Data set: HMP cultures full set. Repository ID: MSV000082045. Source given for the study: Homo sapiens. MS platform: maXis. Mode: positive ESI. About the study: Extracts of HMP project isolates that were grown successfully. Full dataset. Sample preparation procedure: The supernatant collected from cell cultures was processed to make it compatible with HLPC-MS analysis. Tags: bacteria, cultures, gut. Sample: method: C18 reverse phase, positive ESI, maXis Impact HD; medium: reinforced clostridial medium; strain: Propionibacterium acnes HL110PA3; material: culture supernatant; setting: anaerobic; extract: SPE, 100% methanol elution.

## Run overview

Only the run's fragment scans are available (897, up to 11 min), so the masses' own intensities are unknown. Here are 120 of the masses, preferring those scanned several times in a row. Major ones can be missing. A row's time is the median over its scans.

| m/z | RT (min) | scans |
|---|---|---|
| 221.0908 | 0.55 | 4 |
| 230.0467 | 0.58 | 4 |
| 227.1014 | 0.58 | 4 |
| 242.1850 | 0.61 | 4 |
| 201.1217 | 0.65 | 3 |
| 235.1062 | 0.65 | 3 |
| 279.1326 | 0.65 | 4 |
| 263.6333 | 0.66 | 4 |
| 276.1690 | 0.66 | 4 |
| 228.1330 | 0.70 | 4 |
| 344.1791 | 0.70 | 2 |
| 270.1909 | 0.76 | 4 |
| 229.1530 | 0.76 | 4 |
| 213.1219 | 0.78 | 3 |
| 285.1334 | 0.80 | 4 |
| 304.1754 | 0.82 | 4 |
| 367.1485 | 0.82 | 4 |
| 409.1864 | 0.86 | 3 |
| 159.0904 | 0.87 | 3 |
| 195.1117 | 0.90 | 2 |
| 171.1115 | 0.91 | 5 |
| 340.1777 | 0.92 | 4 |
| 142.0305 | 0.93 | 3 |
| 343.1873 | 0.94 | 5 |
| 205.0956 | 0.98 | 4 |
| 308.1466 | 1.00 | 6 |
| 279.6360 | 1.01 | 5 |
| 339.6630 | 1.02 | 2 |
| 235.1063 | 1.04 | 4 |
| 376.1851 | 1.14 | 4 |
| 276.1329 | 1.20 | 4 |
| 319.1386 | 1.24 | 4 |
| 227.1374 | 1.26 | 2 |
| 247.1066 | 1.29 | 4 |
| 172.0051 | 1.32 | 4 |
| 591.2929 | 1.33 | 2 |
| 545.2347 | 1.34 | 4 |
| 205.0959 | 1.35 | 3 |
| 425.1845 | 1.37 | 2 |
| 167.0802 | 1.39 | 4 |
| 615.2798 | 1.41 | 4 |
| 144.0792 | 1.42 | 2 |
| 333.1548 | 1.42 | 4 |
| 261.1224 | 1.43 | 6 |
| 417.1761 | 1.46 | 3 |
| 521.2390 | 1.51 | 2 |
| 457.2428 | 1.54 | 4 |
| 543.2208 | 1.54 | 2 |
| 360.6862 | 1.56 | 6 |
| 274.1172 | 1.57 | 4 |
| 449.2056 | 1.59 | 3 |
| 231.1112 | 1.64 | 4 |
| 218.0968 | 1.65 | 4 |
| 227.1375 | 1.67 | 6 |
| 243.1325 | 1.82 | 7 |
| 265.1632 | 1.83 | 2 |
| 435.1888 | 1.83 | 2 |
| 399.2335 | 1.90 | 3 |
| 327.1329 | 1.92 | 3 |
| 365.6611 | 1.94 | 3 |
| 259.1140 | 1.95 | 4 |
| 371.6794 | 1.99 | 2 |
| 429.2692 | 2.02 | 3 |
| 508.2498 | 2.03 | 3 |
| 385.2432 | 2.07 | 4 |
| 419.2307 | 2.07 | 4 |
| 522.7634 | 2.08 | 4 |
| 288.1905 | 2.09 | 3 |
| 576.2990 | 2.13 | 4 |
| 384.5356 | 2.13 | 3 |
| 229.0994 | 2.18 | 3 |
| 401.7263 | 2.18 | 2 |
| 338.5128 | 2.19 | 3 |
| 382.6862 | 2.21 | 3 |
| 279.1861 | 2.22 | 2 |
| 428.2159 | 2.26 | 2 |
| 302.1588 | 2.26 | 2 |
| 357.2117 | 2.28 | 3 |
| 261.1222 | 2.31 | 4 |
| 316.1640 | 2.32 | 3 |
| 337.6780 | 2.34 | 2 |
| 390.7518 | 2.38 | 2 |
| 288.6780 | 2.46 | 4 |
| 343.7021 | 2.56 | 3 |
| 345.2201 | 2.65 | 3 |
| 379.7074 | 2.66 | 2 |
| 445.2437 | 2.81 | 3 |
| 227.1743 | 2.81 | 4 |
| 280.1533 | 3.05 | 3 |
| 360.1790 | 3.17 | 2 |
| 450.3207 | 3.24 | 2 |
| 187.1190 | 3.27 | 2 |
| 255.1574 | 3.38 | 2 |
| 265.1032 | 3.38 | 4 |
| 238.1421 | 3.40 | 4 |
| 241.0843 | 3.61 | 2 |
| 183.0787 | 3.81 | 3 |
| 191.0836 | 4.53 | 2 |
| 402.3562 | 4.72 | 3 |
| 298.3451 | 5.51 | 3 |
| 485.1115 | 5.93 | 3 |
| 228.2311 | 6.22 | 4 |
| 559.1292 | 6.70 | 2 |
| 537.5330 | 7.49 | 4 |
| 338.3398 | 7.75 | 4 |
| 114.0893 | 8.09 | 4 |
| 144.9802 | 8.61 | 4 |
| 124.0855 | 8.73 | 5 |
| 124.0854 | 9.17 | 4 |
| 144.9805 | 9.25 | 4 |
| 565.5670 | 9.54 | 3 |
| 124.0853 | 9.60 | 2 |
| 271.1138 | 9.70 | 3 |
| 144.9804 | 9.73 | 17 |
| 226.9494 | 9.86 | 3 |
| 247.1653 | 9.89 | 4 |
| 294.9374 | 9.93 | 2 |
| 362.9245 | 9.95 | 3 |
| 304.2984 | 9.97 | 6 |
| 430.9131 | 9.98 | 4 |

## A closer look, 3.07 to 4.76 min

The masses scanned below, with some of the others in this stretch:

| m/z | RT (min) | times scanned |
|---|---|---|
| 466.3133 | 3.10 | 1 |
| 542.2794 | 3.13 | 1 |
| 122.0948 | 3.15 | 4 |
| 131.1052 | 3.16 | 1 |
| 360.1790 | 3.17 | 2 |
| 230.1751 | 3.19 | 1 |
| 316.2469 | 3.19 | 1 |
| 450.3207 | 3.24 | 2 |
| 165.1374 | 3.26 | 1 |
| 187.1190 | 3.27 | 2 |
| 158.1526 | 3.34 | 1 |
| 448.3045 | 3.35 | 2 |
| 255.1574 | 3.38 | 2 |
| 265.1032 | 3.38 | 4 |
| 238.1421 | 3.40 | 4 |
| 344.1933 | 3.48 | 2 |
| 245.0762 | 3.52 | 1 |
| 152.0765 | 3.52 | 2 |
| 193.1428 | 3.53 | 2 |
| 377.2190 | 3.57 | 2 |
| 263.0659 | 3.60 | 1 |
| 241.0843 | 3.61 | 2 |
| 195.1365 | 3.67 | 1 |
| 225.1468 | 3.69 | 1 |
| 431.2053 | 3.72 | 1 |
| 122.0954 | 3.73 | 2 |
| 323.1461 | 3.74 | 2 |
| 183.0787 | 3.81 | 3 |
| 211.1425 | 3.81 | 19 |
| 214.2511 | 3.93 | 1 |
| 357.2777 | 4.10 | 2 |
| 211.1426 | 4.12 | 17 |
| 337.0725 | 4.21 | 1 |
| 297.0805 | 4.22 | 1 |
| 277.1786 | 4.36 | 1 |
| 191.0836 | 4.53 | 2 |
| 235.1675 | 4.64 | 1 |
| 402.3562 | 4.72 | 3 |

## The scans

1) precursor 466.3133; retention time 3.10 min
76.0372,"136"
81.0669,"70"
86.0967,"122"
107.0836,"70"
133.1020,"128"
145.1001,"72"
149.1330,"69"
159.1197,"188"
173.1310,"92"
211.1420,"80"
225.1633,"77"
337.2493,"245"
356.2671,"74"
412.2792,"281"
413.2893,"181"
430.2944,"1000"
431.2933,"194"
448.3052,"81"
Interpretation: Tentatively glycohyocholic acid, CC(CCC(=O)NCC(=O)O)C1CCC2C3C(O)C(O)C4CC(O)CCC4(C)C3CCC12C or a related isomer (C26H43NO6, [M+H]+). Estimated probability 0.54. Class: Steroids and steroid derivatives.
Assigned peaks: 448.3052 C26H42NO5+ loss of H2O; 430.2944 C26H40NO4+ loss of 2 H2O; 413.2893 C23H41O6+ loss of C3H3N; 412.2792 C23H40O6+•; 337.2493 C24H33O+; 225.1633 C17H21+; 173.1310 C13H17+; 149.1330 C11H17+; 145.1001 C11H13+; 133.1020 C10H13+; 86.0967 C5H12N+

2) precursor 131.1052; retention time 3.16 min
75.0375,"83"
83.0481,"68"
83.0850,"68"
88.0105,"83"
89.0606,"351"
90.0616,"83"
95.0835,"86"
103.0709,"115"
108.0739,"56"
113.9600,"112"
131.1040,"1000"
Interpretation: Neutral losses: 2 H2O to 95.0835. Small ions: 83.0850 C6H11+.

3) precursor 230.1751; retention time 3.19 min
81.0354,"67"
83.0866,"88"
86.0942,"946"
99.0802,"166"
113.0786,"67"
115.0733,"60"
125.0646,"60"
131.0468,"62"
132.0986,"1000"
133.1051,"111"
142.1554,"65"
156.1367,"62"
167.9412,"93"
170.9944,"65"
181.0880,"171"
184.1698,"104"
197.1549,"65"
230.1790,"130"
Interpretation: The ion is C12H24NO3+. This scan alone may not settle the call. Some main peaks are unassigned, so the spectrum may be mixed.

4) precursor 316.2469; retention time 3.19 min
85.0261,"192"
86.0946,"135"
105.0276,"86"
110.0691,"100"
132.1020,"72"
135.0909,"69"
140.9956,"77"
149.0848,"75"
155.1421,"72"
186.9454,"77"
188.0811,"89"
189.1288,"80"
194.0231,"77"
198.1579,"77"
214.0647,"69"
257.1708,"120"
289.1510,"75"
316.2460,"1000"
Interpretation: The ion is C17H34NO4+. This scan alone may not settle the call.

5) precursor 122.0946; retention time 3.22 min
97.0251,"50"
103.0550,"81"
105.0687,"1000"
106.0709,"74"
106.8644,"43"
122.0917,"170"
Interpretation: Neutral losses: NH3 to 105.0687.

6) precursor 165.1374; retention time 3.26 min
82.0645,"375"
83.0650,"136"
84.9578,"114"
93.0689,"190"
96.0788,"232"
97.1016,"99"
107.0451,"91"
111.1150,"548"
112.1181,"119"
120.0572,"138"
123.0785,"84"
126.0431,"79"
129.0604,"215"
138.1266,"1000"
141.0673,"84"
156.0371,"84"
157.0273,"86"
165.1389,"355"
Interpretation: Tentative composition C10H17N2+. This scan alone may not settle the call. Estimated probability 0.81.
Assigned peaks: 165.1389 C10H17N2+ precursor; 138.1266 C9H16N+ loss of HCN; 97.1016 C7H13+ loss of C3H4N2; 93.0689 C7H9+ loss of C3H8N2; 82.0645 C5H8N+ loss of C5H9N
Candidates for C10H16N2 [M+H]+, with the chance of each: 2,2,5,5-tetramethylhexanedinitrile, CC(C)(C#N)CCC(C)(C)C#N: 7%; 2,5-diisocyano-2,5-dimethylhexane, [C-]#[N+]C(C)(C)CCC(C)(C)[N+]#[C-]: 5%; other: 88%

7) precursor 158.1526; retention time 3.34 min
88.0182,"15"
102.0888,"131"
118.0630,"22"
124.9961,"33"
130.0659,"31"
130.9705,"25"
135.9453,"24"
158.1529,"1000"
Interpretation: The ion is C9H20NO+. This scan alone may not settle the call.

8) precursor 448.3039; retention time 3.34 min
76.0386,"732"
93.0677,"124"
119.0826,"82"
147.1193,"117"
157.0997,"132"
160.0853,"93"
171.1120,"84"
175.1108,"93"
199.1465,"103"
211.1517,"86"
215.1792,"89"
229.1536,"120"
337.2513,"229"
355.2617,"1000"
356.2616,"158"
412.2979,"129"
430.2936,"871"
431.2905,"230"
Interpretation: C26H42NO5+; most likely C26H41NO5 as [M+H]+. No structure assigned. Estimated probability 0.79. Class: Steroids and steroid derivatives.
Assigned peaks: 430.2936 C26H40NO4+ loss of H2O; 355.2617 C24H35O2+ loss of C2H7NO3; 337.2513 C24H33O+; 215.1792 C16H23+; 199.1465 C15H19+; 175.1108 C12H15O+; 157.0997 C12H13+; 76.0386 C2H6NO2+
Candidates, with the chance of each: 7-oxo-glycolithocholate, CC(CCC(=O)NCC(=O)O)C1CCC2C3C(=O)CC4CC(O)CCC4(C)C3CCC12C as [M+H]+: 13%; glycohyocholic acid, CC(CCC(=O)NCC(=O)O)C1CCC2C3C(O)C(O)C4CC(O)CCC4(C)C3CCC12C as [M+H-H2O]+: 3%; other: 84%

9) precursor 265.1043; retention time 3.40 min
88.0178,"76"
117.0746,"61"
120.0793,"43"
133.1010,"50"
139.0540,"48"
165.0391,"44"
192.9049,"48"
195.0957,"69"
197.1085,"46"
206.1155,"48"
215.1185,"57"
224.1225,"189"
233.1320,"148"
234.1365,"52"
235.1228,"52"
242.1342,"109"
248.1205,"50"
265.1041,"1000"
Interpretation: Small ions: 133.1010 C10H13+.

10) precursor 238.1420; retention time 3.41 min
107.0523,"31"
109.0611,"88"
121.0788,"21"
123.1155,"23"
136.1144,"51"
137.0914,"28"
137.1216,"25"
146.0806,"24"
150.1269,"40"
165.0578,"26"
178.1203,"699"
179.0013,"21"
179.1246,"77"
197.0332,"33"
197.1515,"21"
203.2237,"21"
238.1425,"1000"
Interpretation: The ion is C13H20NO3+. This scan alone may not settle the call.

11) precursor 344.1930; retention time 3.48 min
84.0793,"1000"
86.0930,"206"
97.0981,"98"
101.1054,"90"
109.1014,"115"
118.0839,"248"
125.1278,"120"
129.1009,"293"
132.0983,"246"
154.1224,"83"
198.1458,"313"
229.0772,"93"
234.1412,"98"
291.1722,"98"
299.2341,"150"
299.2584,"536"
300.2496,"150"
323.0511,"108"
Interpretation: Small ions: 109.1014 C8H13+, 84.0793 C5H10N+.

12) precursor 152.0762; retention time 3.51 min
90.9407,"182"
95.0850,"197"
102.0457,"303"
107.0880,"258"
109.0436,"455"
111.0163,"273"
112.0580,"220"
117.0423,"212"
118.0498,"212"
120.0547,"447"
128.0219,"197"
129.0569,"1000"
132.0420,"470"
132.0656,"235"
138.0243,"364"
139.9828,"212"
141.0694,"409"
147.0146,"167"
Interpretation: No annotation.

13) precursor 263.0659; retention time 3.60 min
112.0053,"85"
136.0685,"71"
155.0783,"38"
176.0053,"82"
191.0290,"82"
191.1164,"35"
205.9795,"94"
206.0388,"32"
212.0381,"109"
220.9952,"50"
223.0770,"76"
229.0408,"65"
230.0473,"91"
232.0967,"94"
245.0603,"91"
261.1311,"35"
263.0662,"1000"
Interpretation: Tentative composition C15H12NaO3+. Another ion of the same compound would help confirm this.

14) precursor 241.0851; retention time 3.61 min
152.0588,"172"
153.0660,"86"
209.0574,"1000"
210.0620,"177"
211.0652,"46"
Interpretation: The ion is C15H13O3+. This scan alone may not settle the call. Some main peaks are unassigned, so the spectrum may be mixed.

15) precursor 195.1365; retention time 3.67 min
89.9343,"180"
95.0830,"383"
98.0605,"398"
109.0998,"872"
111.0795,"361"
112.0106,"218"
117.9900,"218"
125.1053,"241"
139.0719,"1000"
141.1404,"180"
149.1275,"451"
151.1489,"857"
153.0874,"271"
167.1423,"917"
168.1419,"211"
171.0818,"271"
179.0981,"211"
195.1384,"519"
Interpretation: The ion is C12H19O2+. This scan alone may not settle the call.

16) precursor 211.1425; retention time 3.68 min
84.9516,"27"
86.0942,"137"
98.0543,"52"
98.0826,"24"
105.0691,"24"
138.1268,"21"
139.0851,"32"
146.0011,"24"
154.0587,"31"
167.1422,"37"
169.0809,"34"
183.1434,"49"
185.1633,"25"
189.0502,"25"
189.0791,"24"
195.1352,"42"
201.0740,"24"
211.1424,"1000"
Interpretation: The ion is C11H19N2O2+. This scan alone may not settle the call.

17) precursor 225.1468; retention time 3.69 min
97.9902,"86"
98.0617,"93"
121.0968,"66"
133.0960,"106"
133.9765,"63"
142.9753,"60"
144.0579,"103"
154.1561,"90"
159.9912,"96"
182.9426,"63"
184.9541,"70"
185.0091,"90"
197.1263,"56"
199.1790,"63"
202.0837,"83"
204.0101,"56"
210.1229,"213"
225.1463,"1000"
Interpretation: Tentative composition C13H21O3+. This scan alone may not settle the call.

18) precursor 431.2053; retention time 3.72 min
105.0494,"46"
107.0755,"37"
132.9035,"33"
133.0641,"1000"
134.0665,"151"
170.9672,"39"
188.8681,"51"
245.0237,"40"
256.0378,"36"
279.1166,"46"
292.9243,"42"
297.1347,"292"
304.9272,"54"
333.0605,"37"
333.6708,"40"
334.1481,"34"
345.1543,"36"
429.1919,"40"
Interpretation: Tentative composition C24H31O7+. Estimated probability 0.78.
Assigned peaks: 297.1347 C15H21O6+; 133.0641 C9H9O+

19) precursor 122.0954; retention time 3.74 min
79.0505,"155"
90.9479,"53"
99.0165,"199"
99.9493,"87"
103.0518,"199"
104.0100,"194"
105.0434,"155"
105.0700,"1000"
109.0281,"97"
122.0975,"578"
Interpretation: The ion is C8H12N+. This scan alone may not settle the call. Estimated probability 0.95.
Assigned peaks: 122.0975 C8H12N+ precursor; 105.0700 C8H9+ loss of NH3

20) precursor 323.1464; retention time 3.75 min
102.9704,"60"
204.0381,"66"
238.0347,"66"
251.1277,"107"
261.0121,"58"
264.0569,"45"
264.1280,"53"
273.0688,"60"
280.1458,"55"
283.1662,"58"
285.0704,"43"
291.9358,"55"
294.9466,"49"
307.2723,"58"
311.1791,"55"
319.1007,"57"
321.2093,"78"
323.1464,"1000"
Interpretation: Tentative composition C15H24NaO6+. Another ion of the same compound would help confirm this.

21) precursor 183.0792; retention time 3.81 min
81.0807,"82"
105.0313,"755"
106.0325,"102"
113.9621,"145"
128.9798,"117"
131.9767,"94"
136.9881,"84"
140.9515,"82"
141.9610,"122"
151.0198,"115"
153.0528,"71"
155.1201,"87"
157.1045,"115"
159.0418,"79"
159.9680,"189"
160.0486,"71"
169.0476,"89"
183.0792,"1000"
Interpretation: The ion is C13H11O+. This scan alone may not settle the call. Some main peaks are unassigned, so the spectrum may be mixed.

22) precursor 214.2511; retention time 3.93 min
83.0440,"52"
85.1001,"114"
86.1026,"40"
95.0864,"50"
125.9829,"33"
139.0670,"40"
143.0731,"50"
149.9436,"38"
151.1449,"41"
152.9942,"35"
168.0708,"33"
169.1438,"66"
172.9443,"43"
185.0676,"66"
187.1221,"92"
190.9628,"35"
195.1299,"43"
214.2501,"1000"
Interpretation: Small ions: 85.1001 C6H13+.

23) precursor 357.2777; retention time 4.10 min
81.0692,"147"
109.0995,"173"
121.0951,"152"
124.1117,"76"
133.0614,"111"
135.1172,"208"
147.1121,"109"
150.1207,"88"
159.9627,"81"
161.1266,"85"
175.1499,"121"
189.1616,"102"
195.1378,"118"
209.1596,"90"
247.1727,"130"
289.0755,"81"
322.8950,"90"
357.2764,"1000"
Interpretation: Tentative composition C24H37O2+.

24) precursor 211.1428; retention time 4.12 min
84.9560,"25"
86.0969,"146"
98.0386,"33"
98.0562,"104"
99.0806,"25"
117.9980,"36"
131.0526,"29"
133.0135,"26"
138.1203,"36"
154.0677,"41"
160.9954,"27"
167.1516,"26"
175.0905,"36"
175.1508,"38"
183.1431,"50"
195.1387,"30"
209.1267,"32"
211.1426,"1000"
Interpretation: The ion is C11H19N2O2+. This scan alone may not settle the call.

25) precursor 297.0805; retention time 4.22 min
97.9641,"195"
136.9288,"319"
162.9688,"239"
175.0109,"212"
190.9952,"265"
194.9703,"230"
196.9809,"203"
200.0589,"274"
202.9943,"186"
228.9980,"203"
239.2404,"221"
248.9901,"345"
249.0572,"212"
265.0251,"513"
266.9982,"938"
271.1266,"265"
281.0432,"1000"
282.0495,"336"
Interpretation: Tentative composition C12H13F3N2NaO2+. This scan alone may not settle the call. Some main peaks are unassigned, so the spectrum may be mixed.

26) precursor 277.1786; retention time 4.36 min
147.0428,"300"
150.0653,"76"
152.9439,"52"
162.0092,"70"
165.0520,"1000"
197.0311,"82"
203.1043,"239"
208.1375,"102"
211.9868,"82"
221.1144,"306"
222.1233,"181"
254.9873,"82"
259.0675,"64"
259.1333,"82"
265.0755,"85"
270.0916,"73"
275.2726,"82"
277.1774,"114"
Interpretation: The ion is C17H25O3+. This scan alone may not settle the call. Some main peaks are unassigned, so the spectrum may be mixed.

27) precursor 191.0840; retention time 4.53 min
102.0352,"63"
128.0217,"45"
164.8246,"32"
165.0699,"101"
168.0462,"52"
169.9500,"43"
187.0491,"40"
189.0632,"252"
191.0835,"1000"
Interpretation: Tentative composition C15H11+. This scan alone may not settle the call.

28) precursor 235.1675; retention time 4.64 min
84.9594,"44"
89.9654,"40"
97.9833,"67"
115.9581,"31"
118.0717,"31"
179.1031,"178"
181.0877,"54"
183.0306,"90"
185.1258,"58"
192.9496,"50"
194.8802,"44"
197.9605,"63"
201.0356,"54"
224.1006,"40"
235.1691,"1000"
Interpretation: Tentative composition C15H23O2+. This scan alone may not settle the call.

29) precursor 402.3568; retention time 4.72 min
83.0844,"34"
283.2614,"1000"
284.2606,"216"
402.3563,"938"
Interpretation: Tentative composition C23H48NO4+. This scan alone may not settle the call. Estimated probability 0.75.
Assigned peaks: 402.3563 C23H48NO4+ precursor; 283.2614 C18H35O2+

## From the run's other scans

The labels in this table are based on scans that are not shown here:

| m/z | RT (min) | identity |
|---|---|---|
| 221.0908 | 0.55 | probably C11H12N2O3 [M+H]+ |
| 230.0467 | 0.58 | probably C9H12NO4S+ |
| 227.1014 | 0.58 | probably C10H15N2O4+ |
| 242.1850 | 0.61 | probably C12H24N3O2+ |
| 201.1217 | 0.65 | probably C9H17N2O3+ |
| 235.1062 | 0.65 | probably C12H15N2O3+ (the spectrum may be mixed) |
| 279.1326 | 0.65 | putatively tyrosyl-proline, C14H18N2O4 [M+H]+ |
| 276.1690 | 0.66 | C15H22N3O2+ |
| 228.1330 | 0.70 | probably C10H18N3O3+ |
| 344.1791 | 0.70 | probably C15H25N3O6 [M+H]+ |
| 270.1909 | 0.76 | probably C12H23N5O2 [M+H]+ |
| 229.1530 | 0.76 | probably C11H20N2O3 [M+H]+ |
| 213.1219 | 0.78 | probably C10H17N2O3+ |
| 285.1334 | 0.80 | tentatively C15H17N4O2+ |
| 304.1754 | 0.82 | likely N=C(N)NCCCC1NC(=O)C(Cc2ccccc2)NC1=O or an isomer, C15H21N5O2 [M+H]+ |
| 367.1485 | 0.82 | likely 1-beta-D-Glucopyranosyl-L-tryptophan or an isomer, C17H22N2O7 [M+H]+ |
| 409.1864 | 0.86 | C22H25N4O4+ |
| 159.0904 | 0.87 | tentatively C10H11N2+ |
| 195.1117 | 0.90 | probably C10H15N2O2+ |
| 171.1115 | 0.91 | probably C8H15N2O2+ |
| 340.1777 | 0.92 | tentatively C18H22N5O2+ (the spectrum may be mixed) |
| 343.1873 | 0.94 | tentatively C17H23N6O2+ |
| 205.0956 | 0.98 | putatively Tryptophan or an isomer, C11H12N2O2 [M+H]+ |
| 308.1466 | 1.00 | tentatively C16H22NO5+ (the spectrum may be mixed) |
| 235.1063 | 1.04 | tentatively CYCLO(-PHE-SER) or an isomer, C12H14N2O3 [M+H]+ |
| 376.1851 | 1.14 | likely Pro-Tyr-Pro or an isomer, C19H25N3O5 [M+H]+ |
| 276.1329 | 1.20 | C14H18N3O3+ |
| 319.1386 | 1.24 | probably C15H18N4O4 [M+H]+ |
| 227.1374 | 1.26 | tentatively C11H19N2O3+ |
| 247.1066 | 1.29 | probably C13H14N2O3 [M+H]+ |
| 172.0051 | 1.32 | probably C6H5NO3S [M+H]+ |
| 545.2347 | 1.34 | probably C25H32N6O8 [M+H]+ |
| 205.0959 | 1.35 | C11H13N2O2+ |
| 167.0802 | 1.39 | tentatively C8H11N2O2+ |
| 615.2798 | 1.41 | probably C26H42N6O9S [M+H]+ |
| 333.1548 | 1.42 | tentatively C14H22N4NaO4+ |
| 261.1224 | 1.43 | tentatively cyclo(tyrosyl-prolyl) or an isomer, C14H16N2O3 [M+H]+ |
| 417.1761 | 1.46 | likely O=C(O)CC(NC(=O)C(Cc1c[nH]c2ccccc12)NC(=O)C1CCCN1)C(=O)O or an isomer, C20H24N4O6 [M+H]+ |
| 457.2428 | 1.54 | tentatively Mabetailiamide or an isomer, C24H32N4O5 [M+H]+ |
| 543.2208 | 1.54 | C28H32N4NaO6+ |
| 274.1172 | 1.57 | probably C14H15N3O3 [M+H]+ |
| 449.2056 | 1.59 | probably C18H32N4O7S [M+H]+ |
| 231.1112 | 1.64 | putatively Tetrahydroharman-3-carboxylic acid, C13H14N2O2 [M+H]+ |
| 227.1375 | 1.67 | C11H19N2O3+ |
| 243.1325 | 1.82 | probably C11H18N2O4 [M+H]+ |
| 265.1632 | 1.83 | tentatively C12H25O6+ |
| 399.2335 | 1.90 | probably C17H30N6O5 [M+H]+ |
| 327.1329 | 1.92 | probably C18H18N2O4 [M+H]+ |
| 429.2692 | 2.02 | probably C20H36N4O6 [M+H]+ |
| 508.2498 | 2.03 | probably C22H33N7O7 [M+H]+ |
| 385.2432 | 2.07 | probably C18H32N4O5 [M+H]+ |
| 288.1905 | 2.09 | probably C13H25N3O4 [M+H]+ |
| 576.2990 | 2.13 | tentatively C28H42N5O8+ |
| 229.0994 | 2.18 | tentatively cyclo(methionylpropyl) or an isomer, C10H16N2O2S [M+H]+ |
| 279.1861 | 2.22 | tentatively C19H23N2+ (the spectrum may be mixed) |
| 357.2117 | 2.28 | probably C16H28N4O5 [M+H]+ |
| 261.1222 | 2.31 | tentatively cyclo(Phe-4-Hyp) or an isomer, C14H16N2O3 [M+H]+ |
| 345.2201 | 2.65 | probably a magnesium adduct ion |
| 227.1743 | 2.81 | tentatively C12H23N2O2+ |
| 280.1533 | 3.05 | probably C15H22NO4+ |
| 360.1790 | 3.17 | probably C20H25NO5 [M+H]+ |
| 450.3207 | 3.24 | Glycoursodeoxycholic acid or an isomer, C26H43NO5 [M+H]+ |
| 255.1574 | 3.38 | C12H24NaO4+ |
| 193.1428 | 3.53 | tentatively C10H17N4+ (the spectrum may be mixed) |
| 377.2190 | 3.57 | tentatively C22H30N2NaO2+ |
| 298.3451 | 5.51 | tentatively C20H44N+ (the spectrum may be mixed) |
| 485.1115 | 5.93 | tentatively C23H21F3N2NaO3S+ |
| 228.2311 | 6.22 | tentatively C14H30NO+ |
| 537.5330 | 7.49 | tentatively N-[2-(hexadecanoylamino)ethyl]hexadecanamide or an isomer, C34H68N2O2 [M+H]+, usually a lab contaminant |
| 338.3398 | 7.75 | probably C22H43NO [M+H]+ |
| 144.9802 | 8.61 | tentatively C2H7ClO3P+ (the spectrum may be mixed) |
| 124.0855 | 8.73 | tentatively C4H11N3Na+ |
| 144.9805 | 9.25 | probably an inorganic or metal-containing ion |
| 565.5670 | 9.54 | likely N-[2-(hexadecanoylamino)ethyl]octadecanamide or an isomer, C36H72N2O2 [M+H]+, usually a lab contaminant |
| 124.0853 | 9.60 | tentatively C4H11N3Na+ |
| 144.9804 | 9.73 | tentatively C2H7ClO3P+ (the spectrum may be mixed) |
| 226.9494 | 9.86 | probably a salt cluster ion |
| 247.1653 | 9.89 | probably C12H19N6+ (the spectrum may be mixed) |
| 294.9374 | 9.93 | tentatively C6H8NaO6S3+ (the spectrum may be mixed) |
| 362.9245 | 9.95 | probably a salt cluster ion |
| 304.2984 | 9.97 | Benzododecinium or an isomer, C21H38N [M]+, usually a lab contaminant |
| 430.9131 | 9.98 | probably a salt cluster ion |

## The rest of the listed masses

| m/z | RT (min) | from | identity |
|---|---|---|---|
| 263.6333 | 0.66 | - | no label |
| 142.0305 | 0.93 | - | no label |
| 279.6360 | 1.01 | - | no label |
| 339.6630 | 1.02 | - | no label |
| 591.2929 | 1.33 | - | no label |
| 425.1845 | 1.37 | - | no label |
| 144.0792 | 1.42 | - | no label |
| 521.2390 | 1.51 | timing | probably [2M+H]+ of the molecule that gives 261.1224 (tentatively cyclo(tyrosyl-prolyl) or an isomer) |
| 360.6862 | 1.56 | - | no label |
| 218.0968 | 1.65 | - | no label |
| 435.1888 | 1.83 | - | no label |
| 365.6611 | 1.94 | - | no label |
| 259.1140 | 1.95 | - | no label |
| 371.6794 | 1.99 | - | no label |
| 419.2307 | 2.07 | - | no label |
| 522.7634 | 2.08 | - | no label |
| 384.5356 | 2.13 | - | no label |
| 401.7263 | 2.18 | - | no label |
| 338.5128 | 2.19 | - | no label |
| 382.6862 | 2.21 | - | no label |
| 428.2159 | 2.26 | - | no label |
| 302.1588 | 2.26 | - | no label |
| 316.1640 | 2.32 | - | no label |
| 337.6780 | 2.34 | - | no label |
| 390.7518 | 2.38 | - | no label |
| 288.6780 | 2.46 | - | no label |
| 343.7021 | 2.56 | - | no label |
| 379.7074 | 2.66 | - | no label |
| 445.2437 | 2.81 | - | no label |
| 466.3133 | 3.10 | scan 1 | tentatively glycohyocholic acid or an isomer, C26H43NO6 [M+H]+ |
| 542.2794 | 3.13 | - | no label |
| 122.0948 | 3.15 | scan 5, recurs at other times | no label (perhaps background, or a peak's tail) |
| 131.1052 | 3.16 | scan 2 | no label |
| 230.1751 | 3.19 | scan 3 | probably C12H24NO3+ (the spectrum may be mixed) |
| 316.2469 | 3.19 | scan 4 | probably C17H34NO4+ |
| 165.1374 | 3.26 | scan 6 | tentatively C10H17N2+ |
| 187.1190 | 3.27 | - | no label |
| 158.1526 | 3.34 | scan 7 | probably C9H20NO+ |
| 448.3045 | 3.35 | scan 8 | probably C26H41NO5 [M+H]+ |
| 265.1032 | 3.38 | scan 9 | no label |
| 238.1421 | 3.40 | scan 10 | probably C13H20NO3+ |
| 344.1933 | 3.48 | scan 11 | no label |
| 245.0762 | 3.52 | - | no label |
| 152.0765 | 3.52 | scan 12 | no label |
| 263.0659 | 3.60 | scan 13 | tentatively C15H12NaO3+ |
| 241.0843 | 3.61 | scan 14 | probably C15H13O3+ (the spectrum may be mixed) |
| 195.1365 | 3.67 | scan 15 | probably C12H19O2+ |
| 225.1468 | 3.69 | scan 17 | tentatively C13H21O3+ |
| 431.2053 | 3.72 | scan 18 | tentatively C24H31O7+ |
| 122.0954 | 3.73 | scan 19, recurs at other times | probably C8H12N+ (perhaps background, or a peak's tail) |
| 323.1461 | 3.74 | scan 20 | tentatively C15H24NaO6+ |
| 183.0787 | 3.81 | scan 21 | probably C13H11O+ (the spectrum may be mixed) |
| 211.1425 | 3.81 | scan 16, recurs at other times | probably C11H19N2O2+ (perhaps background, or a peak's tail) |
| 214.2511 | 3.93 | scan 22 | no label |
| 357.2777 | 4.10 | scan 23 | tentatively C24H37O2+ |
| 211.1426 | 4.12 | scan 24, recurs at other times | probably C11H19N2O2+ (perhaps background, or a peak's tail) |
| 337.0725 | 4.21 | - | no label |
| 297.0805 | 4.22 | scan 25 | tentatively C12H13F3N2NaO2+ (the spectrum may be mixed) |
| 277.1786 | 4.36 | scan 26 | probably C17H25O3+ (the spectrum may be mixed) |
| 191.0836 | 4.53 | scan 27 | tentatively C15H11+ |
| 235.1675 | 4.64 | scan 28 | tentatively C15H23O2+ |
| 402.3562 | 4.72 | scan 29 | tentatively C23H48NO4+ |
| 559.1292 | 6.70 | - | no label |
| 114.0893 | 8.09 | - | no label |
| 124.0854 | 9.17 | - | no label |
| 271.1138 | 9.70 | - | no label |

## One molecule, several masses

- At 1.43 min, 2 masses probably come from one molecule, tentatively cyclo(tyrosyl-prolyl) or an isomer (C14H16N2O3): 261.1224 [M+H]+ and 521.2390 [2M+H]+.